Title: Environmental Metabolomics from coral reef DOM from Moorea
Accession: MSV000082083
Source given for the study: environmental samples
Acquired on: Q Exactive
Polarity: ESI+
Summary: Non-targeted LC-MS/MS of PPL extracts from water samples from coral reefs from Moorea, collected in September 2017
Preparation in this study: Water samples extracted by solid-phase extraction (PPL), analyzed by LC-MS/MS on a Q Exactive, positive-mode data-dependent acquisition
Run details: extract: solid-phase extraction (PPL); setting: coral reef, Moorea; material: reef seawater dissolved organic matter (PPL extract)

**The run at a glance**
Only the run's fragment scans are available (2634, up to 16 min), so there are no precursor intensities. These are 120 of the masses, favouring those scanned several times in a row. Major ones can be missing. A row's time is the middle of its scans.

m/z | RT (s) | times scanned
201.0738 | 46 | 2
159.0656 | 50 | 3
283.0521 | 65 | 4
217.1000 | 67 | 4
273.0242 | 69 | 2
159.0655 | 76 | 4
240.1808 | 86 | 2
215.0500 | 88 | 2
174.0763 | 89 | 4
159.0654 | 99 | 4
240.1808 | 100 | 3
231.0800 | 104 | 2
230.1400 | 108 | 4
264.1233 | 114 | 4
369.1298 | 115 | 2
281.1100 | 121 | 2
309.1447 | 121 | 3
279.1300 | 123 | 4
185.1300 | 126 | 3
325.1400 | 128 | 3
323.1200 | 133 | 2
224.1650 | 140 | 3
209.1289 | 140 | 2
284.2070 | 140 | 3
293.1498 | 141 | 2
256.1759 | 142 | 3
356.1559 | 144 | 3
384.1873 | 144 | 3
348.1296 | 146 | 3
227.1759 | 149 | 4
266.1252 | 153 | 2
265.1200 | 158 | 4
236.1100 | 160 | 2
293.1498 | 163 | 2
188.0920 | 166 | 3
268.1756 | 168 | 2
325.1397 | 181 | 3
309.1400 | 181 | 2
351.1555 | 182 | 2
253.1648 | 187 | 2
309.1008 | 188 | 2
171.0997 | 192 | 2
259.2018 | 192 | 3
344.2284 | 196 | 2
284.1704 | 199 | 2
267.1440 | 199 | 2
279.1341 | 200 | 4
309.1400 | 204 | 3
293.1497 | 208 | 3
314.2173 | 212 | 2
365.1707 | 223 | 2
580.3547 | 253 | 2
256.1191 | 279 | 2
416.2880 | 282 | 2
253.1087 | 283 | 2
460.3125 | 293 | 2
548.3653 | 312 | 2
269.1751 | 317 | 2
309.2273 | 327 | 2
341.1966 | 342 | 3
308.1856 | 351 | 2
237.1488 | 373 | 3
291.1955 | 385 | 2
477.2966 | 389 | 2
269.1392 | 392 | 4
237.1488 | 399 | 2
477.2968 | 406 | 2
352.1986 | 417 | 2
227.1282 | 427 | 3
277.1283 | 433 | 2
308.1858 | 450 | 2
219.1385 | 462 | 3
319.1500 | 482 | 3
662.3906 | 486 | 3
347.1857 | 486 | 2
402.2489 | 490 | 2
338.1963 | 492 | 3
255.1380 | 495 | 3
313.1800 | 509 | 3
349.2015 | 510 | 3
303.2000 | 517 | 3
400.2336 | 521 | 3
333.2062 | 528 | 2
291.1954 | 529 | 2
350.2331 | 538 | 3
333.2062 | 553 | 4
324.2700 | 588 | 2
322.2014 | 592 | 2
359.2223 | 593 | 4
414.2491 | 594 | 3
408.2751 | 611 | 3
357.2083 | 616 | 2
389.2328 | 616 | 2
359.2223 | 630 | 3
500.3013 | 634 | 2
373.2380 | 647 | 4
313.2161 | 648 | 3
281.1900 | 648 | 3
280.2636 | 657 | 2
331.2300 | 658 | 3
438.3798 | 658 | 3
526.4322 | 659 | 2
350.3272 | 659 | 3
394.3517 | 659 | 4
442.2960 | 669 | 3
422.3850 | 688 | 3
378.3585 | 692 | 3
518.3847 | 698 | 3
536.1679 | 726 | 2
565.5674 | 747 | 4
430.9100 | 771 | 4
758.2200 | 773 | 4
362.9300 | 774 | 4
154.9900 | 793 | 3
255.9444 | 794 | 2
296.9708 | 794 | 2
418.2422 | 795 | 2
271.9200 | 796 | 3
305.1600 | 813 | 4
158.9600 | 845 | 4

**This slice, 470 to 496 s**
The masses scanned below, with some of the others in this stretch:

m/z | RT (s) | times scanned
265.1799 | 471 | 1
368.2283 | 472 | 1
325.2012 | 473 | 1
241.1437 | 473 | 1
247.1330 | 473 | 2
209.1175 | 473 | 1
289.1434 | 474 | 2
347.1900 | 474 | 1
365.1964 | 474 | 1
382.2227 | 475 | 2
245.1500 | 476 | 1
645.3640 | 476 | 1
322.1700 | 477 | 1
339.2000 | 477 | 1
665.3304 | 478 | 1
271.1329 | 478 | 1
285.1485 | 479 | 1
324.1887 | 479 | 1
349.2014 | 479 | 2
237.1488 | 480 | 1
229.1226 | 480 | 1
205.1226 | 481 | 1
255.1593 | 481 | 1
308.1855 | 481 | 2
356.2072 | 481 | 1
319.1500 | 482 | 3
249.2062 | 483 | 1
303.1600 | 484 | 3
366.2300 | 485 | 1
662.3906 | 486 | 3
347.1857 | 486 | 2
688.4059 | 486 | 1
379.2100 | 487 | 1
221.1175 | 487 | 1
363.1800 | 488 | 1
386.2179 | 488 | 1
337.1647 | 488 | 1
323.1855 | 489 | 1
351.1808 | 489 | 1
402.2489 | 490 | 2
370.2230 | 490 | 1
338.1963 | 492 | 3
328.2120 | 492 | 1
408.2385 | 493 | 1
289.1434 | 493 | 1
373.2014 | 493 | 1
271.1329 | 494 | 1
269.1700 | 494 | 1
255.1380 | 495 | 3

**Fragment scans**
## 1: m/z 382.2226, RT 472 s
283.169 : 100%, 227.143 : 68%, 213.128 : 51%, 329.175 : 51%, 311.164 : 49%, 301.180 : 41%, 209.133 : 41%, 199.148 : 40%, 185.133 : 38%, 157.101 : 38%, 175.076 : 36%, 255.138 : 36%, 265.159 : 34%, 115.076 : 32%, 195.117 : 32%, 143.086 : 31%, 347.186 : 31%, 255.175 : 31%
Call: Ion C20H32NO6+, likely [M+NH4]+ of C20H28O6; structure open. Confidence 1.00.
Peak assignments: 115.076 C6H11O2+; 143.086 C11H11+; 157.101 C12H13+; 175.076 C11H11O2+; 185.133 C14H17+; 195.117 C15H15+; 199.148 C15H19+; 209.133 C16H17+; 255.138 C17H19O2+; 255.175 C18H23O+; 265.159 C19H21O+; 283.169 C19H23O2+; 301.180 C19H25O3+; 311.164 C20H23O3+; 329.175 C20H25O4+ (loss of 2 H2O + NH3); 347.186 C20H27O5+ (loss of H2O + NH3)

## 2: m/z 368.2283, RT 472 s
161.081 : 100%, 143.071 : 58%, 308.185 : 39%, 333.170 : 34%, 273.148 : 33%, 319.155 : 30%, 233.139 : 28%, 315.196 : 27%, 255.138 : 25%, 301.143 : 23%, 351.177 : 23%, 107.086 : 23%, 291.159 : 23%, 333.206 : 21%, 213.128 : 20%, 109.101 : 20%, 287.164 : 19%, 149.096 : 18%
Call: Tentative composition C16H34NO8+. Another ion of the same compound would help confirm this. Confidence 0.78.
Peak assignments: 107.086 C8H11+; 109.101 C8H13+; 143.071 C7H11O3+; 149.096 C10H13O+; 161.081 C7H13O4+; 233.139 C11H21O5+

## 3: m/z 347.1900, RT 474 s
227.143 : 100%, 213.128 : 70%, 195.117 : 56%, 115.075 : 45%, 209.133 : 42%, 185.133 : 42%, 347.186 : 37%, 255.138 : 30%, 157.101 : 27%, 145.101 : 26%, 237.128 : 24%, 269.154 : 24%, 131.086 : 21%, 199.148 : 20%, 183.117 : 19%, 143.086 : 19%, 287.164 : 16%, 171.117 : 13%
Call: Probably not a sample metabolite as such: calcium adduct ion, CaC16H34NO2Cl+. Confidence 0.53.

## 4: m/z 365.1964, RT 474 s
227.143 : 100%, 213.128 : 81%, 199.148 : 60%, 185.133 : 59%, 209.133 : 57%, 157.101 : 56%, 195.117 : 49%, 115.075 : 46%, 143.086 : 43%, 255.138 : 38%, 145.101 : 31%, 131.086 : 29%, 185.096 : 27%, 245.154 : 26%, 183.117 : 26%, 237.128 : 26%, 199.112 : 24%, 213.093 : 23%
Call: Ion C20H29O6+, likely [M+H]+ of C20H28O6; structure open. Confidence 0.88.
Peak assignments: 115.075 C6H11O2+; 143.086 C11H11+; 157.101 C12H13+; 183.117 C14H15+; 185.096 C13H13O+; 185.133 C14H17+; 195.117 C15H15+; 199.112 C14H15O+; 199.148 C15H19+; 213.128 C15H17O+; 227.143 C16H19O+; 237.128 C17H17O+; 245.154 C16H21O2+; 255.138 C17H19O2+

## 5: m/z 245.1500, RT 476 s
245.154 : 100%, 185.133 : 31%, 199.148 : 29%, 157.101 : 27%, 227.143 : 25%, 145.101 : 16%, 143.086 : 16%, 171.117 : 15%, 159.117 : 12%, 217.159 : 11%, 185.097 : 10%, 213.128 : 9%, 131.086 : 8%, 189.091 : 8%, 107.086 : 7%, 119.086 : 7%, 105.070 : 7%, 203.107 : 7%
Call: By mass alone: 119.086 C9H11+, 107.086 C8H11+, 105.070 C8H9+. No formula scored well. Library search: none.

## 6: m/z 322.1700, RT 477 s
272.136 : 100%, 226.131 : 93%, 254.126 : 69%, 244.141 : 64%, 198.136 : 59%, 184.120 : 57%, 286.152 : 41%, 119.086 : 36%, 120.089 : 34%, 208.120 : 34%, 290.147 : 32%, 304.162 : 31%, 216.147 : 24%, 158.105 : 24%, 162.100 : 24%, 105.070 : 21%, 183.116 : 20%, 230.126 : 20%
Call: By mass alone: 119.086 C9H11+, 105.070 C8H9+. No formula scored well. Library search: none.

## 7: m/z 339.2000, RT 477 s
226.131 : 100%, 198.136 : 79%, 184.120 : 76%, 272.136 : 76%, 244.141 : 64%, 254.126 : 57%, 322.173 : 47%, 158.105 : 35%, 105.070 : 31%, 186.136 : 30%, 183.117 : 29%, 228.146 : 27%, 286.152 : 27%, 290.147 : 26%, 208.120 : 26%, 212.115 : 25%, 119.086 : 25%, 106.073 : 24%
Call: Neutral losses: NH3 to 322.173. By mass alone: 119.086 C9H11+, 105.070 C8H9+. No formula scored well. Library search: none.

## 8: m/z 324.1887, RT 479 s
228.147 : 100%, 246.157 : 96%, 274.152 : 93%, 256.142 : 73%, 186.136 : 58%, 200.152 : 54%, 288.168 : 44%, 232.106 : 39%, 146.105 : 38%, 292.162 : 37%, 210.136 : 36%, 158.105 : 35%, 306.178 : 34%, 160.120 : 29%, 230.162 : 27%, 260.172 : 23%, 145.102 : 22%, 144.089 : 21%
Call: Tentative composition C18H27O5+. The selected precursor is its M+1 isotope peak.

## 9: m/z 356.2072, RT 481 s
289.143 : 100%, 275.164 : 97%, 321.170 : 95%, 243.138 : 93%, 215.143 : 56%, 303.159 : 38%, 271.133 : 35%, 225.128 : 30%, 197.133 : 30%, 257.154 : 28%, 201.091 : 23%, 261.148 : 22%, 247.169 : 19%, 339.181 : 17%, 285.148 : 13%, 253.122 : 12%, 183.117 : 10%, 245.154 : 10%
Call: Ion C18H30NO6+, likely [M+NH4]+ of C18H26O6; structure open. Confidence 1.00.
Peak assignments: 183.117 C14H15+; 197.133 C15H17+; 215.143 C15H19O+; 225.128 C16H17O+; 243.138 C16H19O2+; 245.154 C16H21O2+; 247.169 C16H23O2+; 253.122 C17H17O2+; 257.154 C17H21O2+; 261.148 C16H21O3+; 271.133 C17H19O3+; 275.164 C17H23O3+; 285.148 C18H21O3+; 289.143 C17H21O4+; 303.159 C18H23O4+ (loss of 2 H2O + NH3); 321.170 C18H25O5+ (loss of H2O + NH3); 339.181 C18H27O6+ (loss of NH3)

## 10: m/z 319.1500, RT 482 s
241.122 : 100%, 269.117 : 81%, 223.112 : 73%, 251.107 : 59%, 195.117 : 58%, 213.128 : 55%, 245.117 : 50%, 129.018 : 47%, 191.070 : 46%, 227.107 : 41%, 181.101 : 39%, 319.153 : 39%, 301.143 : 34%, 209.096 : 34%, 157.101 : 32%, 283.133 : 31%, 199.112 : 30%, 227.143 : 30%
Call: Probably not a sample metabolite as such: calcium adduct ion, CaC13H29NO3S+. Confidence 0.68.

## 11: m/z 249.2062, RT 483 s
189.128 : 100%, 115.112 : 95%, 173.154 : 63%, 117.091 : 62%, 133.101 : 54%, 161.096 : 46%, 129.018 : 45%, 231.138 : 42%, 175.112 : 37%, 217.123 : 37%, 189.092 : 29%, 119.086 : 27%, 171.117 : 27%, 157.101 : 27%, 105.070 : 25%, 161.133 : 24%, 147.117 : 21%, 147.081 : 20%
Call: Ion C13H29O4+, likely [M+H]+ of C13H28O4; structure open.

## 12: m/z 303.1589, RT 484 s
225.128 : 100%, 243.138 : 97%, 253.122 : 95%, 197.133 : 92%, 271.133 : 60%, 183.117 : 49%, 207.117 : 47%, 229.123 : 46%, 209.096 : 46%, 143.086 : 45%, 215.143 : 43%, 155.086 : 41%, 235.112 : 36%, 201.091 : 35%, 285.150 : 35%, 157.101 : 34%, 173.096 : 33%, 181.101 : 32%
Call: Ion formula C18H23O4+; adduct and structure open. Confidence 0.91.
Peak assignments: 143.086 C11H11+; 155.086 C12H11+; 157.101 C12H13+; 173.096 C12H13O+; 181.101 C14H13+; 183.117 C14H15+; 197.133 C15H17+; 201.091 C13H13O2+; 207.117 C16H15+; 209.096 C15H13O+; 215.143 C15H19O+ (loss of C3H4O3); 225.128 C16H17O+ (loss of C2H6O3); 229.123 C15H17O2+ (loss of C3H6O2); 235.112 C17H15O+; 243.138 C16H19O2+ (loss of C2H4O2); 253.122 C17H17O2+; 271.133 C17H19O3+ (loss of CH4O); 285.150 C18H21O3+ (loss of H2O)

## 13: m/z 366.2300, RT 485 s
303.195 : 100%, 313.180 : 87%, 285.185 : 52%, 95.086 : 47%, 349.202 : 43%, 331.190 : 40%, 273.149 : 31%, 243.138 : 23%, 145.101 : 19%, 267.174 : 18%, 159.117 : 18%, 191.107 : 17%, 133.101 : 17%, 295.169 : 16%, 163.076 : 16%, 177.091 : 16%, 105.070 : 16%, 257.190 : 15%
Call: Ion C20H32NO5+, likely [M+NH4]+ of C20H28O5; structure open. Confidence 0.99.
Peak assignments: 95.086 C7H11+; 105.070 C8H9+; 133.101 C10H13+; 159.117 C12H15+; 163.076 C10H11O2+; 177.091 C11H13O2+; 191.107 C12H15O2+; 257.190 C18H25O+; 267.174 C19H23O+; 273.149 C17H21O3+; 285.185 C19H25O2+; 295.169 C20H23O2+; 303.195 C19H27O3+ (loss of CH5NO2); 313.180 C20H25O3+ (loss of 2 H2O + NH3); 331.190 C20H27O4+ (loss of H2O + NH3); 349.202 C20H29O5+ (loss of NH3)

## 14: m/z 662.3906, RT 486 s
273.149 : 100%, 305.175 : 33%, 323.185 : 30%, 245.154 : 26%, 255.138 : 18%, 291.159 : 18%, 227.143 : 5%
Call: Tentative composition C36H56NO10+. Confidence 0.55.
Peak assignments: 227.143 C16H19O+; 245.154 C16H21O2+; 255.138 C17H19O2+; 273.149 C17H21O3+; 291.159 C17H23O4+; 305.175 C18H25O4+; 323.185 C18H27O5+

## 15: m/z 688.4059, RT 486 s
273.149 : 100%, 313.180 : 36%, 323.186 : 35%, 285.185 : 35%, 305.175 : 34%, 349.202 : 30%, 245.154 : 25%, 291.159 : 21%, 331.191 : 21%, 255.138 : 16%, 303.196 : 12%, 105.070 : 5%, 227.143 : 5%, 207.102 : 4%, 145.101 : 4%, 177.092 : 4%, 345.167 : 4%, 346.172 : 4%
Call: Tentative composition C38H58NO10+. Confidence 0.55.
Peak assignments: 105.070 C8H9+; 177.092 C11H13O2+; 207.102 C12H15O3+; 227.143 C16H19O+; 245.154 C16H21O2+; 255.138 C17H19O2+; 273.149 C17H21O3+; 285.185 C19H25O2+; 291.159 C17H23O4+; 303.196 C19H27O3+; 305.175 C18H25O4+; 313.180 C20H25O3+; 323.186 C18H27O5+; 331.191 C20H27O4+; 349.202 C20H29O5+

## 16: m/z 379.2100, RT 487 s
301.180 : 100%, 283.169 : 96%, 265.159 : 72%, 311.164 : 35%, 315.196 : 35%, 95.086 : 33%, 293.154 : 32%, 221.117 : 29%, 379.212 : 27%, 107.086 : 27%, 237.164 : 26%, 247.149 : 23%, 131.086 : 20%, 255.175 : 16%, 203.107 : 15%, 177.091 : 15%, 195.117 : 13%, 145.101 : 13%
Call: Ion C21H31O6+, likely [M+H]+ of C21H30O6; structure open. Confidence 0.87.
Peak assignments: 95.086 C7H11+; 107.086 C8H11+; 177.091 C11H13O2+; 195.117 C15H15+; 203.107 C13H15O2+; 221.117 C13H17O3+; 237.164 C18H21+; 247.149 C19H19+; 255.175 C18H23O+; 265.159 C19H21O+; 283.169 C19H23O2+; 293.154 C20H21O2+; 301.180 C19H25O3+ (loss of C2H6O3); 311.164 C20H23O3+; 315.196 C20H27O3+ (loss of CH2O2 + H2O); 379.212 precursor

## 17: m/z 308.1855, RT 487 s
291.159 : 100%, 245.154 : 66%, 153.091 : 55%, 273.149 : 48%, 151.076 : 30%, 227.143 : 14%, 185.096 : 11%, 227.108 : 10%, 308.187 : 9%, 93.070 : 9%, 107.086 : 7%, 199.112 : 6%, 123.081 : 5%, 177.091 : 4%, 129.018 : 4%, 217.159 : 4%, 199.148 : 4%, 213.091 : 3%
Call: Ion C17H26NO4+, likely [M+NH4]+ of C17H22O4; structure open. Confidence 0.98.
Peak assignments: 93.070 C7H9+; 107.086 C8H11+; 123.081 C8H11O+; 151.076 C9H11O2+; 153.091 C9H13O2+; 177.091 C11H13O2+; 199.112 C14H15O+; 227.108 C15H15O2+; 227.143 C16H19O+; 245.154 C16H21O2+ (loss of CH5NO2); 273.149 C17H21O3+ (loss of H2O + NH3); 291.159 C17H23O4+ (loss of NH3); 308.187 precursor

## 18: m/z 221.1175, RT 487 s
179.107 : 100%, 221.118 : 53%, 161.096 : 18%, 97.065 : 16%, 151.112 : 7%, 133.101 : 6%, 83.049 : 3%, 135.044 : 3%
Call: Ion formula C13H17O3+; adduct and structure open. Confidence 1.00.
Peak assignments: 97.065 C6H9O+; 133.101 C10H13+ (loss of C3H4O3); 151.112 C10H15O+ (loss of C3H2O2); 161.096 C11H13O+ (loss of C2H4O2); 179.107 C11H15O2+ (loss of C2H2O); 221.118 precursor

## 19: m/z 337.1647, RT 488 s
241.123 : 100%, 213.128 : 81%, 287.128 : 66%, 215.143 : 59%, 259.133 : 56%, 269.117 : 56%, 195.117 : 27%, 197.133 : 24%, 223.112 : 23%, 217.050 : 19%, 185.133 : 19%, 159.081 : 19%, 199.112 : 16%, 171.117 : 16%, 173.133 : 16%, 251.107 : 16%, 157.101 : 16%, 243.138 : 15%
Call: Ion C18H25O6+, likely [M+H]+ of C18H24O6; structure open. Confidence 0.96.
Peak assignments: 157.101 C12H13+; 159.081 C11H11O+; 171.117 C13H15+; 173.133 C13H17+; 185.133 C14H17+; 195.117 C15H15+; 197.133 C15H17+; 199.112 C14H15O+; 213.128 C15H17O+; 215.143 C15H19O+; 223.112 C16H15O+; 241.123 C16H17O2+; 243.138 C16H19O2+ (loss of C2H6O4); 251.107 C17H15O2+; 259.133 C16H19O3+ (loss of C2H6O3); 269.117 C17H17O3+; 287.128 C17H19O4+

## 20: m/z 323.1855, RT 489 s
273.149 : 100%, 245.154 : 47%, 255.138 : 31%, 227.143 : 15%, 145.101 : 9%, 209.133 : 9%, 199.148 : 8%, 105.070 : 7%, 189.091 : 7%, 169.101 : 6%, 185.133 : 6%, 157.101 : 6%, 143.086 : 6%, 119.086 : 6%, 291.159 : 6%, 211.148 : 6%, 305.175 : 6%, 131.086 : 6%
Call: Ion formula C18H27O5+; adduct and structure open. Confidence 1.00.
Peak assignments: 105.070 C8H9+; 119.086 C9H11+; 143.086 C11H11+; 157.101 C12H13+; 169.101 C13H13+; 185.133 C14H17+; 189.091 C12H13O2+; 199.148 C15H19+; 209.133 C16H17+; 211.148 C16H19+; 227.143 C16H19O+; 245.154 C16H21O2+ (loss of C2H6O3); 255.138 C17H19O2+; 273.149 C17H21O3+; 291.159 C17H23O4+ (loss of CH4O); 305.175 C18H25O4+ (loss of H2O)

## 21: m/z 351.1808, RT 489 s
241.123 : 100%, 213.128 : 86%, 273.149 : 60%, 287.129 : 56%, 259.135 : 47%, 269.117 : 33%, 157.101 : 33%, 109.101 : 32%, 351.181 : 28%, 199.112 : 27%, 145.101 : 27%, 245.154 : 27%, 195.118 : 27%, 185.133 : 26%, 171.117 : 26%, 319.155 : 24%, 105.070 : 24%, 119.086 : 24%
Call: Ion C19H27O6+, likely [M+H]+ of C19H26O6; structure open. Confidence 0.85.
Peak assignments: 105.070 C8H9+; 109.101 C8H13+; 119.086 C9H11+; 157.101 C12H13+; 171.117 C13H15+; 185.133 C14H17+; 199.112 C14H15O+; 213.128 C15H17O+; 241.123 C16H17O2+; 245.154 C16H21O2+; 269.117 C17H17O3+; 273.149 C17H21O3+ (loss of C2H6O3); 287.129 C17H19O4+; 319.155 C18H23O5+ (loss of CH4O); 351.181 precursor

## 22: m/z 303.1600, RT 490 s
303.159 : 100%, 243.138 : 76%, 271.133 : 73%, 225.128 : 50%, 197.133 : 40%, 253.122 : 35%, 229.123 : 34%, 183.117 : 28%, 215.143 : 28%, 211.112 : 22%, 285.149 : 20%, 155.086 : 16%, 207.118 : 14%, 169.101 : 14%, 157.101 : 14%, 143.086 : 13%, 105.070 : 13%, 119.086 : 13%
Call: Ion formula C18H23O4+; adduct and structure open. Confidence 0.91.
Peak assignments: 105.070 C8H9+; 119.086 C9H11+; 143.086 C11H11+; 155.086 C12H11+; 157.101 C12H13+; 169.101 C13H13+; 183.117 C14H15+; 197.133 C15H17+; 207.118 C16H15+; 211.112 C15H15O+ (loss of C3H8O3); 215.143 C15H19O+ (loss of C3H4O3); 225.128 C16H17O+ (loss of C2H6O3); 229.123 C15H17O2+ (loss of C3H6O2); 243.138 C16H19O2+ (loss of C2H4O2); 253.122 C17H17O2+; 271.133 C17H19O3+ (loss of CH4O); 285.149 C18H21O3+ (loss of H2O); 303.159 precursor

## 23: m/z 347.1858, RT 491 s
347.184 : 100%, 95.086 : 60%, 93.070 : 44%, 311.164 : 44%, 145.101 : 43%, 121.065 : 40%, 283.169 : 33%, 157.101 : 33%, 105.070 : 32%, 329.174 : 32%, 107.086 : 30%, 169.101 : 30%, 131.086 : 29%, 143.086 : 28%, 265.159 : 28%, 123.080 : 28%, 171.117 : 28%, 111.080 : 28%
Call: Ion formula C20H27O5+; adduct and structure open. Confidence 1.00.
Peak assignments: 93.070 C7H9+; 95.086 C7H11+; 105.070 C8H9+; 107.086 C8H11+; 111.080 C7H11O+; 121.065 C8H9O+; 123.080 C8H11O+; 143.086 C11H11+; 157.101 C12H13+; 169.101 C13H13+; 171.117 C13H15+; 265.159 C19H21O+; 283.169 C19H23O2+ (loss of CH2O2 + H2O); 311.164 C20H23O3+ (loss of 2 H2O); 329.174 C20H25O4+ (loss of H2O); 347.184 precursor

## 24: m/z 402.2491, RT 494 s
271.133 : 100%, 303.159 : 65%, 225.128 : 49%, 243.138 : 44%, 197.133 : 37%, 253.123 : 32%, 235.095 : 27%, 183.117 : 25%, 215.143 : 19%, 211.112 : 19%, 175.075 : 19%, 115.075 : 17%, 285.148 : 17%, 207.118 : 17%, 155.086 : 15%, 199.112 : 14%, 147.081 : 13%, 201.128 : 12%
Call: Ion C20H36NO7+, likely [M+NH4]+ of C20H32O7; structure open. Confidence 0.96.
Peak assignments: 115.075 C6H11O2+; 147.081 C10H11O+; 155.086 C12H11+; 175.075 C11H11O2+; 183.117 C14H15+; 197.133 C15H17+; 199.112 C14H15O+; 201.128 C14H17O+; 207.118 C16H15+; 211.112 C15H15O+; 215.143 C15H19O+; 271.133 C17H19O3+; 285.148 C18H21O3+; 303.159 C18H23O4+

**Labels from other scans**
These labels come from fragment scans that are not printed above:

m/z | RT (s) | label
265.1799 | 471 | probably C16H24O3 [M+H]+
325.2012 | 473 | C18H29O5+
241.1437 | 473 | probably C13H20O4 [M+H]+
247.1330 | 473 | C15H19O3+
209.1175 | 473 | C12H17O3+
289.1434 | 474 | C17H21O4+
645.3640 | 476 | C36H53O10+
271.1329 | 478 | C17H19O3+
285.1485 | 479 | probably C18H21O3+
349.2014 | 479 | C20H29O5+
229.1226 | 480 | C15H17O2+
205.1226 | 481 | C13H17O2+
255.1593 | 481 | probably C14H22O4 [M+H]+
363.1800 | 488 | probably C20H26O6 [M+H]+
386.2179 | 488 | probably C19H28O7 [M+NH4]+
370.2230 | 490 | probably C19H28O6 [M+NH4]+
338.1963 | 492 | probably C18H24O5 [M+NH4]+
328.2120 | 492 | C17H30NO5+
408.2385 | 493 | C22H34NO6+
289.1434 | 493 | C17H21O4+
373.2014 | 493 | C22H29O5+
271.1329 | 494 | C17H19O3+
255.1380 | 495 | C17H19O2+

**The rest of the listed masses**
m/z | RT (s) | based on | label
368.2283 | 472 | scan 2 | tentatively C16H34NO8+
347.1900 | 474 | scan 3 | probably a calcium adduct ion
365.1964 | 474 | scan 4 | probably C20H28O6 [M+H]+
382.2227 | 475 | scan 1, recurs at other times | probably C20H28O6 [M+NH4]+ (perhaps background, or a peak's tail)
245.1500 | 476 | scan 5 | unassigned
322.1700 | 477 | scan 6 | unassigned
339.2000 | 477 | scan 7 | unassigned
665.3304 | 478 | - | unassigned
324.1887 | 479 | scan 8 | perhaps an isotope peak of C18H27O5+
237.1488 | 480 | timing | probably [M+H-H2O]+ of the molecule that gives 255.1593 (C14H22O4)
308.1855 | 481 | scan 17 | probably C17H22O4 [M+NH4]+
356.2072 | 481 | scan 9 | probably C18H26O6 [M+NH4]+
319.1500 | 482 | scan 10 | probably a calcium adduct ion
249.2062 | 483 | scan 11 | probably C13H28O4 [M+H]+
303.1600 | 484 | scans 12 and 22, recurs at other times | C18H23O4+ (perhaps background, or a peak's tail)
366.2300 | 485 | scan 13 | probably C20H28O5 [M+NH4]+
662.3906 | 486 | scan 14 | tentatively C36H56NO10+
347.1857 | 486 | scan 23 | C20H27O5+
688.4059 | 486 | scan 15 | tentatively C38H58NO10+
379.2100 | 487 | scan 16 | probably C21H30O6 [M+H]+
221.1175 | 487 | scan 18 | C13H17O3+
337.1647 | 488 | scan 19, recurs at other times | probably C18H24O6 [M+H]+ (perhaps background, or a peak's tail)
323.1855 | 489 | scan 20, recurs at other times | C18H27O5+ (perhaps background, or a peak's tail)
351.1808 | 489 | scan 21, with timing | probably [M+H-H2O]+ of the molecule that gives 386.2179 (C19H28O7)
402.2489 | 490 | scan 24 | probably C20H32O7 [M+NH4]+
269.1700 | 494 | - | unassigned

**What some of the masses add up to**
- At 481 s, 2 masses probably come from one molecule, C14H22O4: 255.1593 [M+H]+ and 237.1488 [M+H-H2O]+.
- At 488 s, 2 masses probably come from one molecule, C19H28O7: 386.2179 [M+NH4]+ and 351.1808 [M+H-H2O]+.